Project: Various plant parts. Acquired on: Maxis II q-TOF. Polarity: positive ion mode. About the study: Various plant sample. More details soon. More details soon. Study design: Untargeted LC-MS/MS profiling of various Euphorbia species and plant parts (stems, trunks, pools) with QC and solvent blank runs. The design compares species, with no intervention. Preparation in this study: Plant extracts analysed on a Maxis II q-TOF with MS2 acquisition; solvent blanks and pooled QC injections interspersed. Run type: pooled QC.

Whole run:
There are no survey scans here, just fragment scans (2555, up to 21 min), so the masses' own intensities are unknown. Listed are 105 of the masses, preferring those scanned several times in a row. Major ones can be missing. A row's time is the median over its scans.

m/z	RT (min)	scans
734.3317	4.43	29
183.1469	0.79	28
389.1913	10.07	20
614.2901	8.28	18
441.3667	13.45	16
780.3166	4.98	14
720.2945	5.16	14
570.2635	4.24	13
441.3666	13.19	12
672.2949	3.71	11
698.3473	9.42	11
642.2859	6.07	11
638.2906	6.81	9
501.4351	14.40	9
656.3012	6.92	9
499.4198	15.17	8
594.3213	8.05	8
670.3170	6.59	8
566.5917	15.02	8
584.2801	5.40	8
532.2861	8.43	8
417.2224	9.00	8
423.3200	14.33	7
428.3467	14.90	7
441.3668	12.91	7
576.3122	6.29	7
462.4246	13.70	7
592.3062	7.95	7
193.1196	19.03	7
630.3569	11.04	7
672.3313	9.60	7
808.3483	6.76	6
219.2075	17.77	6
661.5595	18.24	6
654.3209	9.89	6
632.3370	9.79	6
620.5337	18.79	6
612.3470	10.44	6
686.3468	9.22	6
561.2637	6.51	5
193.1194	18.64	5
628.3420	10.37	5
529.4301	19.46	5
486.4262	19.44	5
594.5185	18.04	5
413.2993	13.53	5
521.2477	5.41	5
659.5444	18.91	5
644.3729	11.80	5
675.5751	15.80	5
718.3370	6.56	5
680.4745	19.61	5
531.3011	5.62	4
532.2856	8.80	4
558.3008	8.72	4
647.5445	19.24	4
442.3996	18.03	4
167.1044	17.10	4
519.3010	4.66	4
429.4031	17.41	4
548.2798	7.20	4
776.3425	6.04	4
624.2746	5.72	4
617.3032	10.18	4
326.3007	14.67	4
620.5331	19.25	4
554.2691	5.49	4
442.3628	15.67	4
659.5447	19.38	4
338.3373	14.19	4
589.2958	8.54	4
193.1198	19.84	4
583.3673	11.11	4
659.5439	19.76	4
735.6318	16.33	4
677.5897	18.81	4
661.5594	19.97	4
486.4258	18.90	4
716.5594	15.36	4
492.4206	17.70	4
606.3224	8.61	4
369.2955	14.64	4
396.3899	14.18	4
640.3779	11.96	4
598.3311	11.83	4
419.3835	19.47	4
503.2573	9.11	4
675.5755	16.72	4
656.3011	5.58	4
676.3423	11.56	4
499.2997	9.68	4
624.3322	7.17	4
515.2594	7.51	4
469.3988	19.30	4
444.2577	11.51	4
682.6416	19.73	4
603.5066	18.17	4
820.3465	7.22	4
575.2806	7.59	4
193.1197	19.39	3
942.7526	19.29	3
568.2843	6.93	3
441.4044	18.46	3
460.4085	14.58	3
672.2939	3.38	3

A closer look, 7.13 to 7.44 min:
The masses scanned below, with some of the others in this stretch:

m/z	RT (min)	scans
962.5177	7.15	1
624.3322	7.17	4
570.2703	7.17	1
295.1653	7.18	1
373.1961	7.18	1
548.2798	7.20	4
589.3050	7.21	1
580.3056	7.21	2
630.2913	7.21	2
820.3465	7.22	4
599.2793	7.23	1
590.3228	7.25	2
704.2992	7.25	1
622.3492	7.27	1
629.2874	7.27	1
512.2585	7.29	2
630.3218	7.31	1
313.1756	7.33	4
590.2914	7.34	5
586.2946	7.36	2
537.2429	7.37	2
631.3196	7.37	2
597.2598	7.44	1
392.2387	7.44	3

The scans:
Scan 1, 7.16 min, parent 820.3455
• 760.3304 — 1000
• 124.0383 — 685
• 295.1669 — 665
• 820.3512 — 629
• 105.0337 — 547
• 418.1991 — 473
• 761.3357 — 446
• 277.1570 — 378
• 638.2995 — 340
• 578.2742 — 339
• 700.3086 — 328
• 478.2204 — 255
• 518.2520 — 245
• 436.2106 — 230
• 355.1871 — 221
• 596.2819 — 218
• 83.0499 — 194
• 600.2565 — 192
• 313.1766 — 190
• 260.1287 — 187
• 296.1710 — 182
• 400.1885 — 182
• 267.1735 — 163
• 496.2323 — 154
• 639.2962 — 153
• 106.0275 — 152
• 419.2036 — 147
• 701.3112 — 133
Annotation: Ion C44H54NO14+, likely [M+H]+ of C44H53NO14; structure open. Confidence 0.80.
Annotated peaks:
  83.0499 C5H7O+
  105.0337 C7H5O+
  106.0275 C6H4NO+
  124.0383 C6H6NO2+
  260.1287 C15H18NO3+
  267.1735 C19H23O+
  277.1570 C20H21O+
  295.1669 C20H23O2+
  313.1766 C20H25O3+
  355.1871 C22H27O4+
  400.1885 C26H26NO3+
  418.1991 C26H28NO4+
  436.2106 C26H30NO5+
  478.2204 C28H32NO6+
  518.2520 C31H36NO6+
  596.2819 C33H42NO9+
  600.2565 C35H38NO8+
  638.2995 C35H44NO10+
  700.3086 C40H46NO10+
  760.3304 C42H50NO12+ (loss of C2H4O2)
  820.3512 precursor

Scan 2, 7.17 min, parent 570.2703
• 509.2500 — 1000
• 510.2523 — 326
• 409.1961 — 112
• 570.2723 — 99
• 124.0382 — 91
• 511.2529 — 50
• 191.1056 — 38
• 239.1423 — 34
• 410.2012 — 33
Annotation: Ion C31H40NO9+, likely [M+NH4]+ of C31H36O9; structure open. This scan alone may not settle the call. Confidence 0.77.
Annotated peaks:
  409.1961 C25H29O5+
  509.2500 C30H37O7+ (loss of CH3NO2)
  570.2723 precursor

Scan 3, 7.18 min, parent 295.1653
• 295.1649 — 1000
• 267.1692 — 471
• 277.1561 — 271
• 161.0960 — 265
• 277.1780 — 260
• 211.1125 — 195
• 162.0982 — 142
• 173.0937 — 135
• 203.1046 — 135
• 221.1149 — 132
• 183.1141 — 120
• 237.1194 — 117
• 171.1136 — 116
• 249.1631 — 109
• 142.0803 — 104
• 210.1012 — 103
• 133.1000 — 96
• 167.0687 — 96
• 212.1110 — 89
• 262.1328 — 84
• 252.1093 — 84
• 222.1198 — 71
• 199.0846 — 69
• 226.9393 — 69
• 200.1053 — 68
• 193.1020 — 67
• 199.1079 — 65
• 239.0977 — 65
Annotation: Ion formula C20H23O2+; adduct and structure open. This scan alone may not settle the call.

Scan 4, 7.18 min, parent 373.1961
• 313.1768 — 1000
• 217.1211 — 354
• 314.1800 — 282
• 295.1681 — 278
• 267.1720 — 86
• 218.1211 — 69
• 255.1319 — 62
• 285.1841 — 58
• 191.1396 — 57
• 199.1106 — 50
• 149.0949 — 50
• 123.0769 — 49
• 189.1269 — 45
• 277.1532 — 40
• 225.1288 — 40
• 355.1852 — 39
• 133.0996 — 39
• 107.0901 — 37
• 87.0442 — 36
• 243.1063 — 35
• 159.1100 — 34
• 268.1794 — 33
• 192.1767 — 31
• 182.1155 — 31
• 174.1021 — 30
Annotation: Tentative composition C22H29O5+. Confidence 0.55.
Annotated peaks:
  149.0949 C10H13O+
  189.1269 C13H17O+
  199.1106 C14H15O+
  217.1211 C14H17O2+
  267.1720 C19H23O+
  285.1841 C19H25O2+ (loss of C3H4O3)
  295.1681 C20H23O2+ (loss of C2H6O3)
  313.1768 C20H25O3+ (loss of C2H4O2)

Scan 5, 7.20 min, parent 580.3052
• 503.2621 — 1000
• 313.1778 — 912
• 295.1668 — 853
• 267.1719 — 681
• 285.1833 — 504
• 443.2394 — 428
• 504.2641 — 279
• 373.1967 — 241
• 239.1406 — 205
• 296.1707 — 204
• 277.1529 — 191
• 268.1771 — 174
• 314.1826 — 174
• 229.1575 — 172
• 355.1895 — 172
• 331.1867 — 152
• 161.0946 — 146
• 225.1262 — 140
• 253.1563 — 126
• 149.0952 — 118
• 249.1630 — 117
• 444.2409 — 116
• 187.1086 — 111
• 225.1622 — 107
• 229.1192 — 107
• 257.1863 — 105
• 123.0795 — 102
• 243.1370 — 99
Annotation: Ion C30H46NO10+, likely [M+NH4]+ of C30H42O10; structure open. Confidence 0.94.
Annotated peaks:
  123.0795 C8H11O+
  149.0952 C10H13O+
  161.0946 C11H13O+
  225.1262 C16H17O+
  225.1622 C17H21+
  229.1192 C15H17O2+
  229.1575 C16H21O+
  239.1406 C17H19O+
  243.1370 C16H19O2+
  249.1630 C19H21+
  253.1563 C18H21O+
  267.1719 C19H23O+
  285.1833 C19H25O2+
  295.1668 C20H23O2+
  313.1778 C20H25O3+
  331.1867 C20H27O4+
  355.1895 C22H27O4+
  373.1967 C22H29O5+
  443.2394 C26H35O6+
  503.2621 C28H39O8+ (loss of C2H7NO2)

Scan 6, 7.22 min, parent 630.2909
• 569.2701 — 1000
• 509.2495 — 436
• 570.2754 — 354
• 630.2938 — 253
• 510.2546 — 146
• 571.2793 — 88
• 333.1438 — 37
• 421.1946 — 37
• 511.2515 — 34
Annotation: Tentative formulas, best first: C33H44NO11+ 0.13. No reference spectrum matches.

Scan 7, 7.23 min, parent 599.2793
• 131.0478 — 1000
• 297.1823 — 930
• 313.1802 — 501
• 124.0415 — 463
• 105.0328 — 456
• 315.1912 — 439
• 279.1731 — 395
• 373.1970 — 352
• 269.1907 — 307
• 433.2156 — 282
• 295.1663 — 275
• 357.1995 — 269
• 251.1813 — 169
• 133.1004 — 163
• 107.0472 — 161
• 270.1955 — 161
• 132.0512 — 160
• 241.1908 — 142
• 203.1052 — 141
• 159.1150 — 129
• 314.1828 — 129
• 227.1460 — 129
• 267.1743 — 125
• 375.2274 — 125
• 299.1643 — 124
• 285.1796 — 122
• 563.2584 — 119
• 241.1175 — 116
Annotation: Tentative composition C33H43O10+. This ion alone may not settle the call. Confidence 0.74.
Annotated peaks:
  105.0328 C7H5O+
  107.0472 C7H7O+
  131.0478 C9H7O+
  133.1004 C10H13+
  159.1150 C12H15+
  203.1052 C13H15O2+
  251.1813 C19H23+
  267.1743 C19H23O+
  269.1907 C19H25O+
  279.1731 C20H23O+
  295.1663 C20H23O2+
  297.1823 C20H25O2+
  299.1643 C19H23O3+
  313.1802 C20H25O3+
  315.1912 C20H27O3+
  373.1970 C22H29O5+
  375.2274 C26H31O2+
  433.2156 C31H29O2+
  563.2584 C33H39O8+ (loss of 2 H2O)

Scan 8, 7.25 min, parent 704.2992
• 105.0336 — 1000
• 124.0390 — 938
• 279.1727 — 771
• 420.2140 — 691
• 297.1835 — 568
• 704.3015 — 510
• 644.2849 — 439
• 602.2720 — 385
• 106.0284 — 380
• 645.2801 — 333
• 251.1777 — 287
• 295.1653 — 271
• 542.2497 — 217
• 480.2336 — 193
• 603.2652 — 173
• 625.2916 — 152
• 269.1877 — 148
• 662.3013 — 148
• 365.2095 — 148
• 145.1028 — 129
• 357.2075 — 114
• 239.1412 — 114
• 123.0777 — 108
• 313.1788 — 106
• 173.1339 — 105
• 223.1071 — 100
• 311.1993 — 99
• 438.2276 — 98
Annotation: Ion C39H46NO11+, likely [M+H]+ of C39H45NO11; structure open. Confidence 0.81.
Annotated peaks:
  105.0336 C7H5O+
  106.0284 C6H4NO+
  124.0390 C6H6NO2+
  173.1339 C13H17+
  239.1412 C17H19O+
  251.1777 C19H23+
  269.1877 C19H25O+
  279.1727 C20H23O+
  295.1653 C20H23O2+
  297.1835 C20H25O2+
  311.1993 C21H27O2+
  313.1788 C20H25O3+
  365.2095 C24H29O3+
  420.2140 C26H30NO4+
  480.2336 C28H34NO6+
  542.2497 C33H36NO6+
  602.2720 C35H40NO8+
  644.2849 C37H42NO9+ (loss of C2H4O2)
  662.3013 C37H44NO10+ (loss of C2H2O)
  704.3015 precursor

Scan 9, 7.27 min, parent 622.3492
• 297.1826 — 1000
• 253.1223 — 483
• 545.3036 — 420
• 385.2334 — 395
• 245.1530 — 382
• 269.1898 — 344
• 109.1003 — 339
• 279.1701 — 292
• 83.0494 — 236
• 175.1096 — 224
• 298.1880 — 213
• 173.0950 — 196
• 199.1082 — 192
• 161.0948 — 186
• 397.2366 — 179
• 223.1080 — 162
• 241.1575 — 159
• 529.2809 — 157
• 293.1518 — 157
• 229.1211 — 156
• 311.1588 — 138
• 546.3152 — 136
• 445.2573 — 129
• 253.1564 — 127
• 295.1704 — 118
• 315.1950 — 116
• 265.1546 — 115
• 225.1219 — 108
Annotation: Ion formula C33H52NO10+; adduct and structure open. Confidence 0.99.
Annotated peaks:
  83.0494 C5H7O+
  109.1003 C8H13+
  161.0948 C11H13O+
  173.0950 C12H13O+
  175.1096 C12H15O+
  229.1211 C15H17O2+
  241.1575 C17H21O+
  245.1530 C16H21O2+
  253.1223 C17H17O2+
  253.1564 C18H21O+
  269.1898 C19H25O+
  293.1518 C20H21O2+
  295.1704 C20H23O2+
  297.1826 C20H25O2+
  315.1950 C20H27O3+
  385.2334 C24H33O4+
  397.2366 C25H33O4+
  445.2573 C26H37O6+
  529.2809 C30H41O8+
  545.3036 C31H45O8+ (loss of C2H7NO2)

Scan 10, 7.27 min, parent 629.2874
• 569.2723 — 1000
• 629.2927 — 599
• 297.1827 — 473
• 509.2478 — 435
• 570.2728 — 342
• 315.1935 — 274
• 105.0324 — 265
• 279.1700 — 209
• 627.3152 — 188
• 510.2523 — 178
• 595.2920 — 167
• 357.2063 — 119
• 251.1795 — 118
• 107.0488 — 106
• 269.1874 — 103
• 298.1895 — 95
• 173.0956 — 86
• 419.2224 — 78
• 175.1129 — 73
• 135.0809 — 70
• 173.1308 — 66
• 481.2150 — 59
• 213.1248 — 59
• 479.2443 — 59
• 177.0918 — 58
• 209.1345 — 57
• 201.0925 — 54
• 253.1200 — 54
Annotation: Ion C32H46NaO11+, likely [M+Na]+ of C32H46O11; structure open. This scan alone may not settle the call. Confidence 0.73.
Annotated peaks:
  107.0488 C7H7O+
  135.0809 C9H11O+
  173.0956 C12H13O+
  175.1129 C12H15O+
  177.0918 C11H13O2+
  201.0925 C13H13O2+
  209.1345 C16H17+
  279.1700 C18H24NaO+
  481.2150 C26H34NaO7+
  629.2927 precursor

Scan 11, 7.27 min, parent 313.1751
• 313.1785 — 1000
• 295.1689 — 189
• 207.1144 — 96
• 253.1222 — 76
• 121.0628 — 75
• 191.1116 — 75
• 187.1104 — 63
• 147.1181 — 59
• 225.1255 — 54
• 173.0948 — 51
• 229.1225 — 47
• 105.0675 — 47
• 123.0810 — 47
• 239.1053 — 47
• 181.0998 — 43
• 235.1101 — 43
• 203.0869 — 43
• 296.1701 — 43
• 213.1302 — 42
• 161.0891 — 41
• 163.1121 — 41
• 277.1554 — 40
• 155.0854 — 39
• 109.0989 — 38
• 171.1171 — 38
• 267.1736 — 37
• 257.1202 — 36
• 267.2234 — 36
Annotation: Mass differences fit 2 H2O to 277.1554. No confident formula. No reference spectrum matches.

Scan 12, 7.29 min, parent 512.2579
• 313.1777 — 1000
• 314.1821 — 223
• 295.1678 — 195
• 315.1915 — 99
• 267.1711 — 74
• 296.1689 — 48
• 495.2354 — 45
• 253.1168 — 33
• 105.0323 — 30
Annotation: Tentative formulas, best first: C28H38N3O4S+ 0.27; C24H38N3O9+ 0.26. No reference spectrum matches.

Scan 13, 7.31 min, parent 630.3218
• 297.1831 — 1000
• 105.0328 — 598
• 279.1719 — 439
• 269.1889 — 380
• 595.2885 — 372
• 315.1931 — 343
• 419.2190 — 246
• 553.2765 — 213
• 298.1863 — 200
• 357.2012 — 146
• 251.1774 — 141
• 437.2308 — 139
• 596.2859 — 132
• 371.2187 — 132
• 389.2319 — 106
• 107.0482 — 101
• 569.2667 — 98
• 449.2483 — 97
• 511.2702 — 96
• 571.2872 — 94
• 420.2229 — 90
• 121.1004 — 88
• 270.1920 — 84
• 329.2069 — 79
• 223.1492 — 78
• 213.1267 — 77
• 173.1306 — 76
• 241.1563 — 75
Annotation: Ion C34H48NO10+, likely [M+NH4]+ of C34H44O10; structure open. Confidence 0.98.
Annotated peaks:
  105.0328 C7H5O+
  107.0482 C7H7O+
  121.1004 C9H13+
  173.1306 C13H17+
  213.1267 C15H17O+
  223.1492 C17H19+
  241.1563 C17H21O+
  251.1774 C19H23+
  269.1889 C19H25O+
  279.1719 C20H23O+
  297.1831 C20H25O2+
  315.1931 C20H27O3+
  329.2069 C21H29O3+
  357.2012 C22H29O4+
  371.2187 C23H31O4+
  389.2319 C23H33O5+
  419.2190 C27H31O4+
  437.2308 C27H33O5+
  511.2702 C30H39O7+
  553.2765 C32H41O8+ (loss of C2H7NO2)
  569.2667 C32H41O9+ (loss of C2H7NO)
  571.2872 C32H43O9+ (loss of C2H5NO)
  595.2885 C34H43O9+ (loss of H2O + NH3)
  596.2859 C33H42NO9+

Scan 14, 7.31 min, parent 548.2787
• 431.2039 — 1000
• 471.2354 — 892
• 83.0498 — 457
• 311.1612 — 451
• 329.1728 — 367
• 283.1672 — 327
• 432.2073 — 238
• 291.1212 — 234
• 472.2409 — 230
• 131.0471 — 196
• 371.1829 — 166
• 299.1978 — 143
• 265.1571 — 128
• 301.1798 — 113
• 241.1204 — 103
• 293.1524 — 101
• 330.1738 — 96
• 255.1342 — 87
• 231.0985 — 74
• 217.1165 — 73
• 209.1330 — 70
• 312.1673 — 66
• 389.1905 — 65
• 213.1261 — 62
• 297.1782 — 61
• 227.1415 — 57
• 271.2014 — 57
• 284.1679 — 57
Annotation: Ion C29H42NO9+, likely [M+NH4]+ of C29H38O9; structure open. Confidence 0.97.
Candidates for C29H38O9 [M+NH4]+, with the chance of each:
  CC=C(C)C(=O)OC1C(OC(C)=O)C(C)=CC23OC2(CC(C)C3=O)C(=O)C(C)C(OC(C)=O)C2C1C2(C)C: 14%
  none of these: 86%
Annotated peaks:
  83.0498 C5H7O+
  131.0471 C9H7O+
  209.1330 C16H17+
  213.1261 C15H17O+
  227.1415 C16H19O+
  231.0985 C14H15O3+
  241.1204 C16H17O2+
  265.1571 C19H21O+
  283.1672 C19H23O2+
  291.1212 C16H19O5+
  293.1524 C20H21O2+
  299.1978 C20H27O2+
  301.1798 C19H25O3+
  311.1612 C20H23O3+
  329.1728 C20H25O4+
  371.1829 C22H27O5+
  389.1905 C22H29O6+
  431.2039 C24H31O7+
  471.2354 C27H35O7+ (loss of C2H7NO2)

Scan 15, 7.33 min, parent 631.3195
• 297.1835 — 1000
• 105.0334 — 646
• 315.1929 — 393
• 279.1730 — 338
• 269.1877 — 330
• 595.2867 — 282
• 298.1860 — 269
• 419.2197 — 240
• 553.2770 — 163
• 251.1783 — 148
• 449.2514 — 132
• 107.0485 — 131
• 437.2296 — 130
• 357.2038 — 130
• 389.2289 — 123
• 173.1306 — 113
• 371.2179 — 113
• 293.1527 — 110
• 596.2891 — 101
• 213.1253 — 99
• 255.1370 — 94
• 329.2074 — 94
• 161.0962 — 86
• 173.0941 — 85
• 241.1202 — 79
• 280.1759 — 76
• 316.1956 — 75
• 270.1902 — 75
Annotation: Tentative composition C33H47N2O10+. This ion alone may not settle the call. Confidence 0.79.
Annotated peaks:
  105.0334 C7H5O+
  107.0485 C7H7O+
  161.0962 C11H13O+
  173.0941 C12H13O+
  173.1306 C13H17+
  251.1783 C19H23+
  255.1370 C17H19O2+
  293.1527 C20H21O2+

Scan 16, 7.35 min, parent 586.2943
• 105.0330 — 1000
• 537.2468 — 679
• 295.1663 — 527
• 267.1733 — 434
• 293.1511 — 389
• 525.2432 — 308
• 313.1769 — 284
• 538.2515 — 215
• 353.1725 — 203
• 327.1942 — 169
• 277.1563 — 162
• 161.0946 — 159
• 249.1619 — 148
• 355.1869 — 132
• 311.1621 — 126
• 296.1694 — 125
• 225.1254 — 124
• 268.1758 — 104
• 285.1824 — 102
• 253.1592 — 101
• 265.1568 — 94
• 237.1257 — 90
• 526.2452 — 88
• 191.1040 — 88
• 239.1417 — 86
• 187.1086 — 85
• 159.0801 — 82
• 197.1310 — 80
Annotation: Ion C32H44NO9+, likely [M+NH4]+ of C32H40O9; structure open. Confidence 0.99.
Annotated peaks:
  105.0330 C7H5O+
  159.0801 C11H11O+
  161.0946 C11H13O+
  191.1040 C12H15O2+
  197.1310 C15H17+
  225.1254 C16H17O+
  237.1257 C17H17O+
  239.1417 C17H19O+
  249.1619 C19H21+
  253.1592 C18H21O+
  265.1568 C19H21O+
  267.1733 C19H23O+
  277.1563 C20H21O+
  285.1824 C19H25O2+
  293.1511 C20H21O2+
  295.1663 C20H23O2+
  311.1621 C20H23O3+
  313.1769 C20H25O3+
  327.1942 C21H27O3+
  353.1725 C22H25O4+
  355.1869 C22H27O4+
  525.2432 C30H37O8+ (loss of C2H7NO)
  537.2468 C31H37O8+

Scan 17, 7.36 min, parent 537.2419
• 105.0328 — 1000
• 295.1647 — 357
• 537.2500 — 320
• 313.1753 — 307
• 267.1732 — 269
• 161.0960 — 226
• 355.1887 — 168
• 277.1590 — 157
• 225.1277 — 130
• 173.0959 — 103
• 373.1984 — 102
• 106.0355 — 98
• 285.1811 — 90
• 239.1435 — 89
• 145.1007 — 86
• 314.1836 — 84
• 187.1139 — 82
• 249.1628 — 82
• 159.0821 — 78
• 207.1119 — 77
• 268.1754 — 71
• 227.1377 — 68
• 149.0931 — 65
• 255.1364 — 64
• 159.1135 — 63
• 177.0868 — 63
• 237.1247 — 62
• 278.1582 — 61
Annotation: Ion formula C31H37O8+; adduct and structure open. Confidence 0.98.
Annotated peaks:
  105.0328 C7H5O+
  145.1007 C11H13+
  161.0960 C11H13O+
  173.0959 C12H13O+
  225.1277 C16H17O+
  237.1247 C17H17O+
  239.1435 C17H19O+
  249.1628 C19H21+
  255.1364 C17H19O2+
  267.1732 C19H23O+
  277.1590 C20H21O+
  285.1811 C19H25O2+
  355.1887 C22H27O4+
  537.2500 precursor

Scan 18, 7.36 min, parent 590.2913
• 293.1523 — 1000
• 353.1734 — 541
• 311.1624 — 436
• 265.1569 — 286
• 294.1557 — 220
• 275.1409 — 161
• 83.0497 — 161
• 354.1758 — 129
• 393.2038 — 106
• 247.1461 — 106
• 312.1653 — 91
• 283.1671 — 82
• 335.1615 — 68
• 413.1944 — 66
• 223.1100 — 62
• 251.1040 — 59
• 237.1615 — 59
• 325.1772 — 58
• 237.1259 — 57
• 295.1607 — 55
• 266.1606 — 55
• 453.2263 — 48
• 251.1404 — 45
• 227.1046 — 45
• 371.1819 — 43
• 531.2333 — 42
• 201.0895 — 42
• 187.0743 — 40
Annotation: Ion C31H44NO10+, likely [M+NH4]+ of C31H40O10; structure open. Confidence 0.93. Likely class: Prenol lipids.
Annotated peaks:
  83.0497 C5H7O+
  187.0743 C12H11O2+
  201.0895 C13H13O2+
  223.1100 C16H15O+
  227.1046 C15H15O2+
  237.1259 C17H17O+
  237.1615 C18H21+
  247.1461 C19H19+
  251.1040 C17H15O2+
  251.1404 C18H19O+
  265.1569 C19H21O+
  275.1409 C20H19O+
  283.1671 C19H23O2+
  293.1523 C20H21O2+
  311.1624 C20H23O3+
  325.1772 C21H25O3+
  335.1615 C22H23O3+
  353.1734 C22H25O4+
  371.1819 C22H27O5+
  393.2038 C25H29O4+
  413.1944 C24H29O6+
  453.2263 C27H33O6+

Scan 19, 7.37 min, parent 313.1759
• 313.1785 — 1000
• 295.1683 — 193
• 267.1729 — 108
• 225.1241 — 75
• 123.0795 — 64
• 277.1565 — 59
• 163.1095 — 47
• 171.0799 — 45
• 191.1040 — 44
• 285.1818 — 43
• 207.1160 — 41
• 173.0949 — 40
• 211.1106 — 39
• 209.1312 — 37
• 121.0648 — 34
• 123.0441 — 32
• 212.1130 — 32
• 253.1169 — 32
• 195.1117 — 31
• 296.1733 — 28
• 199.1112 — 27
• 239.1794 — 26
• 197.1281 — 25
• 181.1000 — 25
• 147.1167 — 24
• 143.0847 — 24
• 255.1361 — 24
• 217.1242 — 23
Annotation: Tentative composition C20H25O3+. Possibly formed in the source. Confidence 0.76.
Annotated peaks:
  121.0648 C8H9O+
  123.0441 C7H7O2+
  123.0795 C8H11O+
  143.0847 C11H11+
  147.1167 C11H15+
  163.1095 C11H15O+
  171.0799 C12H11O+
  173.0949 C12H13O+
  181.1000 C14H13+
  191.1040 C12H15O2+
  199.1112 C14H15O+
  207.1160 C16H15+
  209.1312 C16H17+
  211.1106 C15H15O+
  217.1242 C14H17O2+ (loss of C6H8O)
  239.1794 C18H23+ (loss of C2H2O3)
  255.1361 C17H19O2+ (loss of C3H6O)
  267.1729 C19H23O+ (loss of CH2O2)
  277.1565 C20H21O+ (loss of 2 H2O)
  285.1818 C19H25O2+ (loss of CO)
  295.1683 C20H23O2+ (loss of H2O)
  313.1785 precursor

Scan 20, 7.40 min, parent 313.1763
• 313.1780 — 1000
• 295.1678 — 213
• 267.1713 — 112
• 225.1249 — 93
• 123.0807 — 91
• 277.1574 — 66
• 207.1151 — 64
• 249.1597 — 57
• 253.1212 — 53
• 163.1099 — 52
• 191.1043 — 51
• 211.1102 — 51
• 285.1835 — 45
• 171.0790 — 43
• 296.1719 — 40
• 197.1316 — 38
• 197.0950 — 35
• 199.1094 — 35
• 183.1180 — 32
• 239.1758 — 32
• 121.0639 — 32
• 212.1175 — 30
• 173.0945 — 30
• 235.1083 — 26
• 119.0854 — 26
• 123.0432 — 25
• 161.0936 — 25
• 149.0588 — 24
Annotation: Tentative composition C20H25O3+. This scan alone may not settle the call. Confidence 0.85.
Annotated peaks:
  119.0854 C9H11+
  121.0639 C8H9O+
  123.0432 C7H7O2+
  123.0807 C8H11O+
  149.0588 C9H9O2+
  163.1099 C11H15O+
  171.0790 C12H11O+
  173.0945 C12H13O+
  183.1180 C14H15+
  191.1043 C12H15O2+
  197.0950 C14H13O+
  197.1316 C15H17+
  199.1094 C14H15O+
  207.1151 C16H15+
  211.1102 C15H15O+
  225.1249 C16H17O+ (loss of C4H8O2)
  253.1212 C17H17O2+ (loss of C3H8O)
  267.1713 C19H23O+ (loss of CH2O2)
  277.1574 C20H21O+ (loss of 2 H2O)
  285.1835 C19H25O2+ (loss of CO)
  295.1678 C20H23O2+ (loss of H2O)
  313.1780 precursor

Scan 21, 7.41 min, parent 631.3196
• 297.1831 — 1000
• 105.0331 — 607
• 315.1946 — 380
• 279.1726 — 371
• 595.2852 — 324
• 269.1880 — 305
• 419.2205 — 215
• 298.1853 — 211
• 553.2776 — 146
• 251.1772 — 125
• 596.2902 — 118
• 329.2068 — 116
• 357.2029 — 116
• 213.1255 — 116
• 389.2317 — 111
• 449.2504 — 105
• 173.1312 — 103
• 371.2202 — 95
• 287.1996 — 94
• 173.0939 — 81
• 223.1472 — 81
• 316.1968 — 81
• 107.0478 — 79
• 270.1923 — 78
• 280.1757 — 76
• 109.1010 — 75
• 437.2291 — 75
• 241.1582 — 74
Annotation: Tentative composition C33H47N2O10+. This ion alone may not settle the call. Confidence 0.76.
Annotated peaks:
  105.0331 C7H5O+
  107.0478 C7H7O+
  109.1010 C8H13+
  173.0939 C12H13O+
  173.1312 C13H17+
  213.1255 C15H17O+
  223.1472 C17H19+
  241.1582 C17H21O+
  287.1996 C19H27O2+
  315.1946 C20H27O3+

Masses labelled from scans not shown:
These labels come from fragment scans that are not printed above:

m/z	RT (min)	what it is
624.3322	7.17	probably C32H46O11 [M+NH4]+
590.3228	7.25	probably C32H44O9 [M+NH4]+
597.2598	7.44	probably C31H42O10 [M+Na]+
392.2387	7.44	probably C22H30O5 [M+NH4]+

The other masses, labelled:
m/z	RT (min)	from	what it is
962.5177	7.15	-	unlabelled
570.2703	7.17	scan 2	probably C31H36O9 [M+NH4]+
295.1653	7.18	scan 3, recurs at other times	probably C20H23O2+ (perhaps background, or a peak's tail)
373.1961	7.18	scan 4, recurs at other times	tentatively C22H29O5+ (perhaps background, or a peak's tail)
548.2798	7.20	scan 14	probably C29H38O9 [M+NH4]+
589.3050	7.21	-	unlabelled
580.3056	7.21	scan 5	probably C30H42O10 [M+NH4]+
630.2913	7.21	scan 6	unlabelled
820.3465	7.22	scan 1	probably C44H53NO14 [M+H]+
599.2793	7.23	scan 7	tentatively C33H43O10+
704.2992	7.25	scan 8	probably C39H45NO11 [M+H]+
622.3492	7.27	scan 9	C33H52NO10+
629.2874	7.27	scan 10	probably C32H46O11 [M+Na]+
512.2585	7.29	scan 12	unlabelled
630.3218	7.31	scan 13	probably C34H44O10 [M+NH4]+
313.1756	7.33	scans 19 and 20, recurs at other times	tentatively C20H25O3+ (perhaps background, or a peak's tail)
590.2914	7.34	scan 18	probably C31H40O10 [M+NH4]+
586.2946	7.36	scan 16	probably C32H40O9 [M+NH4]+
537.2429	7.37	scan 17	C31H37O8+
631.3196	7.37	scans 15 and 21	tentatively C33H47N2O10+